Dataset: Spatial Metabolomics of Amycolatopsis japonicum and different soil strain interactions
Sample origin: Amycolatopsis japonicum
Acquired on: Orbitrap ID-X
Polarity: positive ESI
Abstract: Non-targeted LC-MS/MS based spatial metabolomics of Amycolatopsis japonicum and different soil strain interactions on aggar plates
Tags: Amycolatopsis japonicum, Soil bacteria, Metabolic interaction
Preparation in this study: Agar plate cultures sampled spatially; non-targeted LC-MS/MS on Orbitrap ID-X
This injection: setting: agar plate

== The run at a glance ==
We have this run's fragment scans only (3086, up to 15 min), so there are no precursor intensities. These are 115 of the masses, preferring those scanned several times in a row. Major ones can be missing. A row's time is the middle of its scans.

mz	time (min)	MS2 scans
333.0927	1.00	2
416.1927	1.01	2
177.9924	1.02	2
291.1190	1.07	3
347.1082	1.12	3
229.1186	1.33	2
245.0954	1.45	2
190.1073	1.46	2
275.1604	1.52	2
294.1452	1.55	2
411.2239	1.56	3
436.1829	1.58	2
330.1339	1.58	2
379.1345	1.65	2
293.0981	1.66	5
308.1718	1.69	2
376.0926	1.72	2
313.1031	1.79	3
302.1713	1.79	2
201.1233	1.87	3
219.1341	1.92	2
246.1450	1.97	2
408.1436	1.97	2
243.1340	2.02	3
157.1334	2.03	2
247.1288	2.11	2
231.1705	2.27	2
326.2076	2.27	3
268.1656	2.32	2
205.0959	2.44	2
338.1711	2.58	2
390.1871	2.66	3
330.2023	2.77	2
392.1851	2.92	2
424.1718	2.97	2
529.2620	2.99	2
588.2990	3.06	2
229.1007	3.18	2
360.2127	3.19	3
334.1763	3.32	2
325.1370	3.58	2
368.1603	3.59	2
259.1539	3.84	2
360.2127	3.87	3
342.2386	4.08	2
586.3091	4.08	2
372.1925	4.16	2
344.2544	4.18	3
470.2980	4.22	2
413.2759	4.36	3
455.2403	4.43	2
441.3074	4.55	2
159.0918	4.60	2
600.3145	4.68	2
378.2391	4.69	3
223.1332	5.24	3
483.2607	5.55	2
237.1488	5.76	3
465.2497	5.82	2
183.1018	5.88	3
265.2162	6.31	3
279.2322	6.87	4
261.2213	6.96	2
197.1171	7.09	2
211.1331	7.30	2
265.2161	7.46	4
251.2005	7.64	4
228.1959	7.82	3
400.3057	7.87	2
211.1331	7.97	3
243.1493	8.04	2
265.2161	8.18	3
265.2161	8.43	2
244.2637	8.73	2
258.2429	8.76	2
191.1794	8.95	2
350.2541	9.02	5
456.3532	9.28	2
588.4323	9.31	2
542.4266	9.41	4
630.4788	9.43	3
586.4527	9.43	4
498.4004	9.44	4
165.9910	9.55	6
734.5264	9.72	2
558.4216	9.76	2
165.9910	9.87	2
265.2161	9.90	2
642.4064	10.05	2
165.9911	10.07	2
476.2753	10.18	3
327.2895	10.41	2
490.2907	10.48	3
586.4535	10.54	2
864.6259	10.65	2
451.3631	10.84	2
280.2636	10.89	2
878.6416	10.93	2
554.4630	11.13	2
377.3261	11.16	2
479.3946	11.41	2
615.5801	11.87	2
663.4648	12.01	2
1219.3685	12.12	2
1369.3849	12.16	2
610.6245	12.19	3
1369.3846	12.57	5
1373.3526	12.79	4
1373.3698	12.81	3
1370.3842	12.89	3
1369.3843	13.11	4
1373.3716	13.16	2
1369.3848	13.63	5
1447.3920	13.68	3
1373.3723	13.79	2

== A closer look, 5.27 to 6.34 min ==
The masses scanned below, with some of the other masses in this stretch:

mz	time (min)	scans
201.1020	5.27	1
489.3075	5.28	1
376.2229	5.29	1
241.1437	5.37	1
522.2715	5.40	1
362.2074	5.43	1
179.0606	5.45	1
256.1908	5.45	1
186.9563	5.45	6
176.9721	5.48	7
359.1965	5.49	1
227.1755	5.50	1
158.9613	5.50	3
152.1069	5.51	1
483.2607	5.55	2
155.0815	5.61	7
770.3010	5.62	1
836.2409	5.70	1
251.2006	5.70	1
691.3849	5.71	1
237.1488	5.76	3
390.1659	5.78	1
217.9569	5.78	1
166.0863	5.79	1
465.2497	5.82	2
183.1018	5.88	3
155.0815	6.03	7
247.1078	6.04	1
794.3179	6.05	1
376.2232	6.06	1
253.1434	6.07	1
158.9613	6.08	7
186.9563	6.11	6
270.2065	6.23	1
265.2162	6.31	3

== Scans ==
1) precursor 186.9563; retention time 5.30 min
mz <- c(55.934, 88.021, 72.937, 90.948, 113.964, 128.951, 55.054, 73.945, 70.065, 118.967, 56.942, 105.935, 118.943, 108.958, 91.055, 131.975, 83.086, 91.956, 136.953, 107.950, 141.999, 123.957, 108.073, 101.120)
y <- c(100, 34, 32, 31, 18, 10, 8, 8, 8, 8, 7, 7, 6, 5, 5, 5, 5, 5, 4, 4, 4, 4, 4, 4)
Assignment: Reads as inorganic or metal-containing ion. Estimated probability 0.80.

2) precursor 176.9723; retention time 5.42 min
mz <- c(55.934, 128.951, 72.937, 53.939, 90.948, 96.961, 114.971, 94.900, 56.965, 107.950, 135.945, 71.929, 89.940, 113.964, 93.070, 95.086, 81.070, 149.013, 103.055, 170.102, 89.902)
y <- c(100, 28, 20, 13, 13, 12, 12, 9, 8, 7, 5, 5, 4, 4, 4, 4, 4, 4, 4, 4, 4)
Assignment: Reads as inorganic or metal-containing ion. Estimated probability 0.80.

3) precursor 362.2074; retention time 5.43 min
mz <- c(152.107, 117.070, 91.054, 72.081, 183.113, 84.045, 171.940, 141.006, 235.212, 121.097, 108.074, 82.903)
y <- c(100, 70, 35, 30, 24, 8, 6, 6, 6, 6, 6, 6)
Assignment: Likely formula C19H27N3O4 ([M+H]+, ion C19H28N3O4+). Estimated probability 0.71. Class: Carboxylic acids and derivatives.
Peaks: 183.113 C9H15N2O2+ | 152.107 C9H14NO+ | 121.097 C4H13N2O2+ | 117.070 C9H9+ | 91.054 C7H7+ | 84.045 C4H6NO+ | 72.081 C4H10N+

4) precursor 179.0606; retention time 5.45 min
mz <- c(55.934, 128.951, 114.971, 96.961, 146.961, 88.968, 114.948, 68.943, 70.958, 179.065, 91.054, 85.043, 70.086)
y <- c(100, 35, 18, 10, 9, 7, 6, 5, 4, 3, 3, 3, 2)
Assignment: Reads as inorganic or metal-containing ion. Estimated probability 0.80.

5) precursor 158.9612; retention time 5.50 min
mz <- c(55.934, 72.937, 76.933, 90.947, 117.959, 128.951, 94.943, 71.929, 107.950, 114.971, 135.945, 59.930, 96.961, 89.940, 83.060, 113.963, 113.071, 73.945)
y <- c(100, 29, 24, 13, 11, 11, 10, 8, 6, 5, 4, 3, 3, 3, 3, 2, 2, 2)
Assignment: Reads as inorganic or metal-containing ion. Estimated probability 0.80.

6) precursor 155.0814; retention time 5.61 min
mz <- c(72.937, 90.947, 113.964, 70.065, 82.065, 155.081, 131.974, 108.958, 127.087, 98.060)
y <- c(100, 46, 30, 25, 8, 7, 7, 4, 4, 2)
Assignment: Composition C7H11N2O2+; not identified further. Much of the strong signal is not assigned to this ion.

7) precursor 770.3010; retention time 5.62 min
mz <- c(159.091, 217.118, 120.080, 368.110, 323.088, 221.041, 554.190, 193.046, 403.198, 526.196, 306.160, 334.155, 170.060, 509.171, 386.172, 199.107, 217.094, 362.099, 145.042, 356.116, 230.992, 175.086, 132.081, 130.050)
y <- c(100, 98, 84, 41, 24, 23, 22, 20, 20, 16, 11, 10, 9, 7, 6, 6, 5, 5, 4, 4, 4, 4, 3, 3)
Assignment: By mass alone: 159.091 C10H11N2+, 120.080 C8H10N+. Often a marker: 159.091 (tryptophan immonium), 120.080 (phenylalanine immonium); isomers are possible.

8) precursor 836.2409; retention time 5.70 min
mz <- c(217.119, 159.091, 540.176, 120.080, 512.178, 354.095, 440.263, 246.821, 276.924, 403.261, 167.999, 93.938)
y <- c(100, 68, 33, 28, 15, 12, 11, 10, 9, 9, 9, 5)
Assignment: By mass alone: 159.091 C10H11N2+, 120.080 C8H10N+. Often a marker: 159.091 (tryptophan immonium), 120.080 (phenylalanine immonium); isomers are possible.

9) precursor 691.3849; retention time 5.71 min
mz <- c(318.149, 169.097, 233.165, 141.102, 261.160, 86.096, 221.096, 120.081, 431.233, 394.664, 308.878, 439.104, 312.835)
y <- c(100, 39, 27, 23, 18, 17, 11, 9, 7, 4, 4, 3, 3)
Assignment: By mass alone: 169.097 C8H13N2O2+, 141.102 C7H13N2O+, 120.081 C8H10N+, 86.096 C5H12N+. Often a marker: 86.096 (leucine or isoleucine immonium); isomers are possible.

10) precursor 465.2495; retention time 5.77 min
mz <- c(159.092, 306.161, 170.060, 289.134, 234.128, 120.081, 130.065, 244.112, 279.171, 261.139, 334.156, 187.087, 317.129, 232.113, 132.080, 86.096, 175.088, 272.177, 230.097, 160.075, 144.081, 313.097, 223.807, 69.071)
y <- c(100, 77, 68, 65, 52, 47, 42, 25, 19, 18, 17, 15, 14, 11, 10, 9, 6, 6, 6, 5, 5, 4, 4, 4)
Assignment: Tentatively CC(C)CC(NC(=O)C(Cc1ccccc1)NC(=O)C(N)Cc1c[nH]c2ccccc12)C(=O)O or a related isomer (C26H32N4O4, [M+H]+). Estimated probability 0.52. Class: Polypeptides.
Peaks: 317.129 C20H17N2O2+ | 306.161 C21H22O2+• | 261.139 C18H17N2+ | 244.112 C18H14N+ | 234.128 C17H16N+ | 187.087 C11H11N2O+ | 170.060 C11H8NO+ | 160.075 C10H10NO+ | 159.092 C10H11N2+ | 144.081 C10H10N+ | 132.080 C9H10N+ | 130.065 C9H8N+ | 120.081 C8H10N+ | 86.096 C5H12N+
Structure candidates for C26H32N4O4 [M+H]+, most likely first: CC(C)CC(NC(=O)C(Cc1ccccc1)NC(=O)C(N)Cc1c[nH]c2ccccc12)C(=O)O 0.18 | CCC(C)C(NC(=O)C(Cc1ccccc1)NC(=O)C(N)Cc1c[nH]c2ccccc12)C(=O)O 0.10 | other 0.72

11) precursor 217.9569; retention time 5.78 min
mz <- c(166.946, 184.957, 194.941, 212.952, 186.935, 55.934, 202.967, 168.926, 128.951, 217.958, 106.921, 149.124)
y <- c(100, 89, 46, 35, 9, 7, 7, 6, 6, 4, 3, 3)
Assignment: Reads as inorganic or metal-containing ion. Estimated probability 0.80.

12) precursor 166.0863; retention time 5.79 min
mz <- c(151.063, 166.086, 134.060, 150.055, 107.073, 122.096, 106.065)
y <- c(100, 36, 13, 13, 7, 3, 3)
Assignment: [M+H]+ of C9H11NO2, probably 4-(Dimethylamino)benzoic acid, CN(C)c1ccc(C(=O)O)cc1. Estimated probability 0.75. Class: Benzene and substituted derivatives.
Peaks: 166.086 C9H12NO2+ precursor | 151.063 C8H9NO2+• | 150.055 C8H8NO2+ (loss of CH4) | 134.060 C8H8NO+ (loss of CH4O)
Structure candidates for C9H11NO2 [M+H]+, most likely first: 4-(Dimethylamino)benzoic acid, CN(C)c1ccc(C(=O)O)cc1 0.75 | 3-(dimethylamino)benzoic acid, CN(C)c1cccc(C(=O)O)c1 0.11 | other 0.14

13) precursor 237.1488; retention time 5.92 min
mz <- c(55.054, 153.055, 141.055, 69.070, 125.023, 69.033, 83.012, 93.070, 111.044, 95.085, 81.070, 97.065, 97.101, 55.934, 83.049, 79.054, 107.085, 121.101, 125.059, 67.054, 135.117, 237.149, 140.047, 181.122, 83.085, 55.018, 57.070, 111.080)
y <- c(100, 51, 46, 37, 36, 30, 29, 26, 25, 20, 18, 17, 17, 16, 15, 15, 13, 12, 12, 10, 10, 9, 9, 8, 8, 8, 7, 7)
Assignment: Composition C14H21O3+; not identified further. Estimated probability 1.00.
Peaks: 237.149 C14H21O3+ precursor | 181.122 C11H17O2+ (loss of C3H4O) | 153.055 C8H9O3+ (loss of C6H12) | 141.055 C7H9O3+ (loss of C7H12) | 135.117 C10H15+ | 125.059 C7H9O2+ | 125.023 C6H5O3+ | 121.101 C9H13+ | 111.080 C7H11O+ | 111.044 C6H7O2+ | 107.085 C8H11+ | 97.101 C7H13+ | 97.065 C6H9O+ | 95.085 C7H11+ | 93.070 C7H9+ | 83.085 C6H11+ | 83.049 C5H7O+ | 83.012 C4H3O2+ | 81.070 C6H9+ | 79.054 C6H7+ | 69.070 C5H9+ | 69.033 C4H5O+ | 67.054 C5H7+ | 57.070 C4H9+ | 55.054 C4H7+ | 55.018 C3H3O+

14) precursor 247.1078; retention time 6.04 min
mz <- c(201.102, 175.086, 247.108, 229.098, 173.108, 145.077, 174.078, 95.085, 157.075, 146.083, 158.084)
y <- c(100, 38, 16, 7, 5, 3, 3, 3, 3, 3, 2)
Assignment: Likely formula C13H14N2O3 ([M+H]+, ion C13H15N2O3+). Estimated probability 0.98.
Peaks: 247.108 C13H15N2O3+ precursor | 229.098 C13H13N2O2+ (loss of H2O) | 201.102 C12H13N2O+ (loss of CH2O2) | 175.086 C10H11N2O+ (loss of C3H4O2) | 173.108 C11H13N2+ (loss of C2H2O3)
Structure candidates for C13H14N2O3 [M+H]+, most likely first: Cc1nc2cccc(OC(C)C(=O)O)c2nc1C (in silico) 0.06 | 2-[(6-methoxyquinolin-8-yl)amino]propanoic acid, COc1cc(NC(C)C(=O)O)c2ncccc2c1 0.04 | other 0.90

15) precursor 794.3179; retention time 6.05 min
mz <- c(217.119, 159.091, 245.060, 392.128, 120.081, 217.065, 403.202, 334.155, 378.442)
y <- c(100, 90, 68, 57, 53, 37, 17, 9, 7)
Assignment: By mass alone: 159.091 C10H11N2+, 120.081 C8H10N+. Often a marker: 159.091 (tryptophan immonium), 120.081 (phenylalanine immonium); isomers are possible.

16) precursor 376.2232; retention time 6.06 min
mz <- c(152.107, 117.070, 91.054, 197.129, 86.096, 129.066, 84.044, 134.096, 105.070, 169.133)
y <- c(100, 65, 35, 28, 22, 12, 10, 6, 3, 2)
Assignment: Ion formula probably C20H30N3O4+. This ion alone may not settle the call. Estimated probability 0.69.
Peaks: 197.129 C10H17N2O2+ | 152.107 C9H14NO+ | 134.096 C9H12N+ | 129.066 C5H9N2O2+ | 117.070 C9H9+ | 91.054 C7H7+ | 86.096 C5H12N+ | 84.044 C4H6NO+

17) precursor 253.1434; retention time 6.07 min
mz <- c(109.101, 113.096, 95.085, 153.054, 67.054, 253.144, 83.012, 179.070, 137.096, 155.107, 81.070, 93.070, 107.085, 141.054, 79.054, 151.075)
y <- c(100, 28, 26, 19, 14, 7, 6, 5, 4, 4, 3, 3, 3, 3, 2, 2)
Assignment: Likely formula C14H20O4 ([M+H]+, ion C14H21O4+). Estimated probability 0.86.
Peaks: 253.144 C14H21O4+ precursor | 179.070 C10H11O3+ (loss of C4H10O) | 153.054 C8H9O3+ | 137.096 C9H13O+ | 113.096 C7H13O+ | 109.101 C8H13+ | 95.085 C7H11+ | 83.012 C4H3O2+ | 67.054 C5H7+
Structure candidates for C14H20O4 [M+H]+, most likely first: 4-hydroxy-3-methyl-6-[(5R)-5-methyl-6-oxoheptyl]pyran-2-one, CC(=O)C(C)CCCCc1cc(O)c(C)c(=O)o1 0.44 | other 0.56

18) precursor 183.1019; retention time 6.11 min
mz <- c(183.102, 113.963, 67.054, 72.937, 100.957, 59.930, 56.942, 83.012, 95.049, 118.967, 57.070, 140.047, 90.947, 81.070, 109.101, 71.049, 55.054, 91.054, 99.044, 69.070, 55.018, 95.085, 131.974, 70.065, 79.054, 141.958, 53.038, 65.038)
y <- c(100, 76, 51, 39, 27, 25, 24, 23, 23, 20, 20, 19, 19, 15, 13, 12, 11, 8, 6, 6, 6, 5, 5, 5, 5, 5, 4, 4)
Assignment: Likely formula C10H14O3 ([M+H]+, ion C10H15O3+).

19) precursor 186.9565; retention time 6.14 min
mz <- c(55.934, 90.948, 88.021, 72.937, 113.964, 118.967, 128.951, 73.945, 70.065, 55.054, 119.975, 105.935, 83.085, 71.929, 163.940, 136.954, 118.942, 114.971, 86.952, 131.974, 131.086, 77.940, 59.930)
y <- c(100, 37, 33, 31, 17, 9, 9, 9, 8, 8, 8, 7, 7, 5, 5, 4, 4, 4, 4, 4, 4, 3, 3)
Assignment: Reads as inorganic or metal-containing ion. Estimated probability 0.80.

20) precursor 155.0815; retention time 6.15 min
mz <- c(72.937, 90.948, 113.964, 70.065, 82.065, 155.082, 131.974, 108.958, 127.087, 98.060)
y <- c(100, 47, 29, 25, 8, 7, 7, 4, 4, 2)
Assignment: Ion formula probably C7H11N2O2+. Much of the strong signal is not assigned to this ion.

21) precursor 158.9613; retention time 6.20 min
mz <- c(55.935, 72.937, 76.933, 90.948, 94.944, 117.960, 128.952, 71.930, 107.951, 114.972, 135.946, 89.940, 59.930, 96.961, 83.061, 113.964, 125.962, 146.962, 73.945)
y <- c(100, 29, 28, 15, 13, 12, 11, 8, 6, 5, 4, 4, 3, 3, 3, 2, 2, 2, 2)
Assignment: Reads as salt cluster ion. Estimated probability 0.80.

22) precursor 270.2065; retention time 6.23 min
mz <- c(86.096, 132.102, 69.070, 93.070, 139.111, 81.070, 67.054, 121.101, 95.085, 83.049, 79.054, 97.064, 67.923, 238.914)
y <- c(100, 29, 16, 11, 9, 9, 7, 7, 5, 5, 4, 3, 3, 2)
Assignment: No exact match. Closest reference: FA 10:1 amide of leucine ([M+H]+ 284.2220), shifted by -14.0157 (-CH2). (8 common, 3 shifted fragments) So [M+H]+ of C15H27NO3. Probably one CH2 fewer (demethylated form or lower homolog); the site is not known.
Peaks: 139.111 C9H15O+ | 132.102 C6H14NO2+ | 121.101 C9H13+ | 97.064 C6H9O+ | 95.085 C7H11+ | 93.070 C7H9+ | 86.096 C5H12N+ | 83.049 C5H7O+ | 81.070 C6H9+ | 79.054 C6H7+ | 69.070 C5H9+ | 67.054 C5H7+

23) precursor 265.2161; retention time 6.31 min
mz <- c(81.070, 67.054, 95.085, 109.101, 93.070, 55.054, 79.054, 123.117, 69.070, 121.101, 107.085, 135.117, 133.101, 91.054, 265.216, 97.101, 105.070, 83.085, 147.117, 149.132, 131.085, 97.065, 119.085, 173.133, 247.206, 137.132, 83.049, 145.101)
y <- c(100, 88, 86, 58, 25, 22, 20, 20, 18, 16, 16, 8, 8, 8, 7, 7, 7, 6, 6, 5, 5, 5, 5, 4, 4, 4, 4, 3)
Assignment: Composition C17H29O2+; not identified further. Estimated probability 1.00. Class: Fatty Acyls.
Peaks: 265.216 C17H29O2+ precursor | 247.206 C17H27O+ (loss of H2O) | 149.132 C11H17+ | 147.117 C11H15+ | 137.132 C10H17+ | 135.117 C10H15+ | 133.101 C10H13+ | 131.085 C10H11+ | 123.117 C9H15+ | 121.101 C9H13+ | 119.085 C9H11+ | 109.101 C8H13+ | 107.085 C8H11+ | 105.070 C8H9+ | 97.101 C7H13+ | 97.065 C6H9O+ | 95.085 C7H11+ | 93.070 C7H9+ | 91.054 C7H7+ | 83.085 C6H11+ | 81.070 C6H9+ | 79.054 C6H7+ | 69.070 C5H9+ | 67.054 C5H7+ | 55.054 C4H7+

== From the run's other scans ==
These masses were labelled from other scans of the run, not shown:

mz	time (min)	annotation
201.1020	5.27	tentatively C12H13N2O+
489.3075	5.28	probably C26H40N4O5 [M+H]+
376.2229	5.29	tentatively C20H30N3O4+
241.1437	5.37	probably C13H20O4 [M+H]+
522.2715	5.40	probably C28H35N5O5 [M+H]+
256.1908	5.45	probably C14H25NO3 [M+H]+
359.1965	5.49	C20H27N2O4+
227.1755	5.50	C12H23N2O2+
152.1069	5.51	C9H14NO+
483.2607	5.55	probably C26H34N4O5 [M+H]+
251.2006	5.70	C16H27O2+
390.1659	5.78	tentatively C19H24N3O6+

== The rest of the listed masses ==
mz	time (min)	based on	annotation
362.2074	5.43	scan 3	probably C19H27N3O4 [M+H]+
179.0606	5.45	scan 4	probably an inorganic or metal-containing ion
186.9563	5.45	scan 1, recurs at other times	probably an inorganic or metal-containing ion (perhaps background, or a peak's tail)
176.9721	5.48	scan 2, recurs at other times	probably an inorganic or metal-containing ion (perhaps background, or a peak's tail)
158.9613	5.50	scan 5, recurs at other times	probably an inorganic or metal-containing ion (perhaps background, or a peak's tail)
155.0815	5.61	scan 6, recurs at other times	probably C7H11N2O2+ (the spectrum may be mixed) (perhaps background, or a peak's tail)
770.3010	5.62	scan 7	no label
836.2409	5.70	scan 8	no label
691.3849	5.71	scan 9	no label
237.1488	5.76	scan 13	C14H21O3+
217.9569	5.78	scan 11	probably an inorganic or metal-containing ion
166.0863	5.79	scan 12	likely 4-(Dimethylamino)benzoic acid, C9H11NO2 [M+H]+
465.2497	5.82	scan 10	tentatively CC(C)CC(NC(=O)C(Cc1ccccc1)NC(=O)C(N)Cc1c[nH]c2ccccc12)C(=O)O or an isomer, C26H32N4O4 [M+H]+
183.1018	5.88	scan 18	probably C10H14O3 [M+H]+
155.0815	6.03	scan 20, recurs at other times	tentatively C7H11N2O2+ (the spectrum may be mixed) (perhaps background, or a peak's tail)
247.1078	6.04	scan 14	probably C13H14N2O3 [M+H]+
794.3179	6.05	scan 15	no label
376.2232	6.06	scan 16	tentatively C20H30N3O4+
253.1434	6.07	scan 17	probably C14H20O4 [M+H]+
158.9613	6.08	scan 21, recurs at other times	probably a salt cluster ion (perhaps background, or a peak's tail)
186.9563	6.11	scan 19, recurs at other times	probably an inorganic or metal-containing ion (perhaps background, or a peak's tail)
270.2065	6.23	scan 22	probably C15H27NO3 [M+H]+
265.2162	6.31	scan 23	C17H29O2+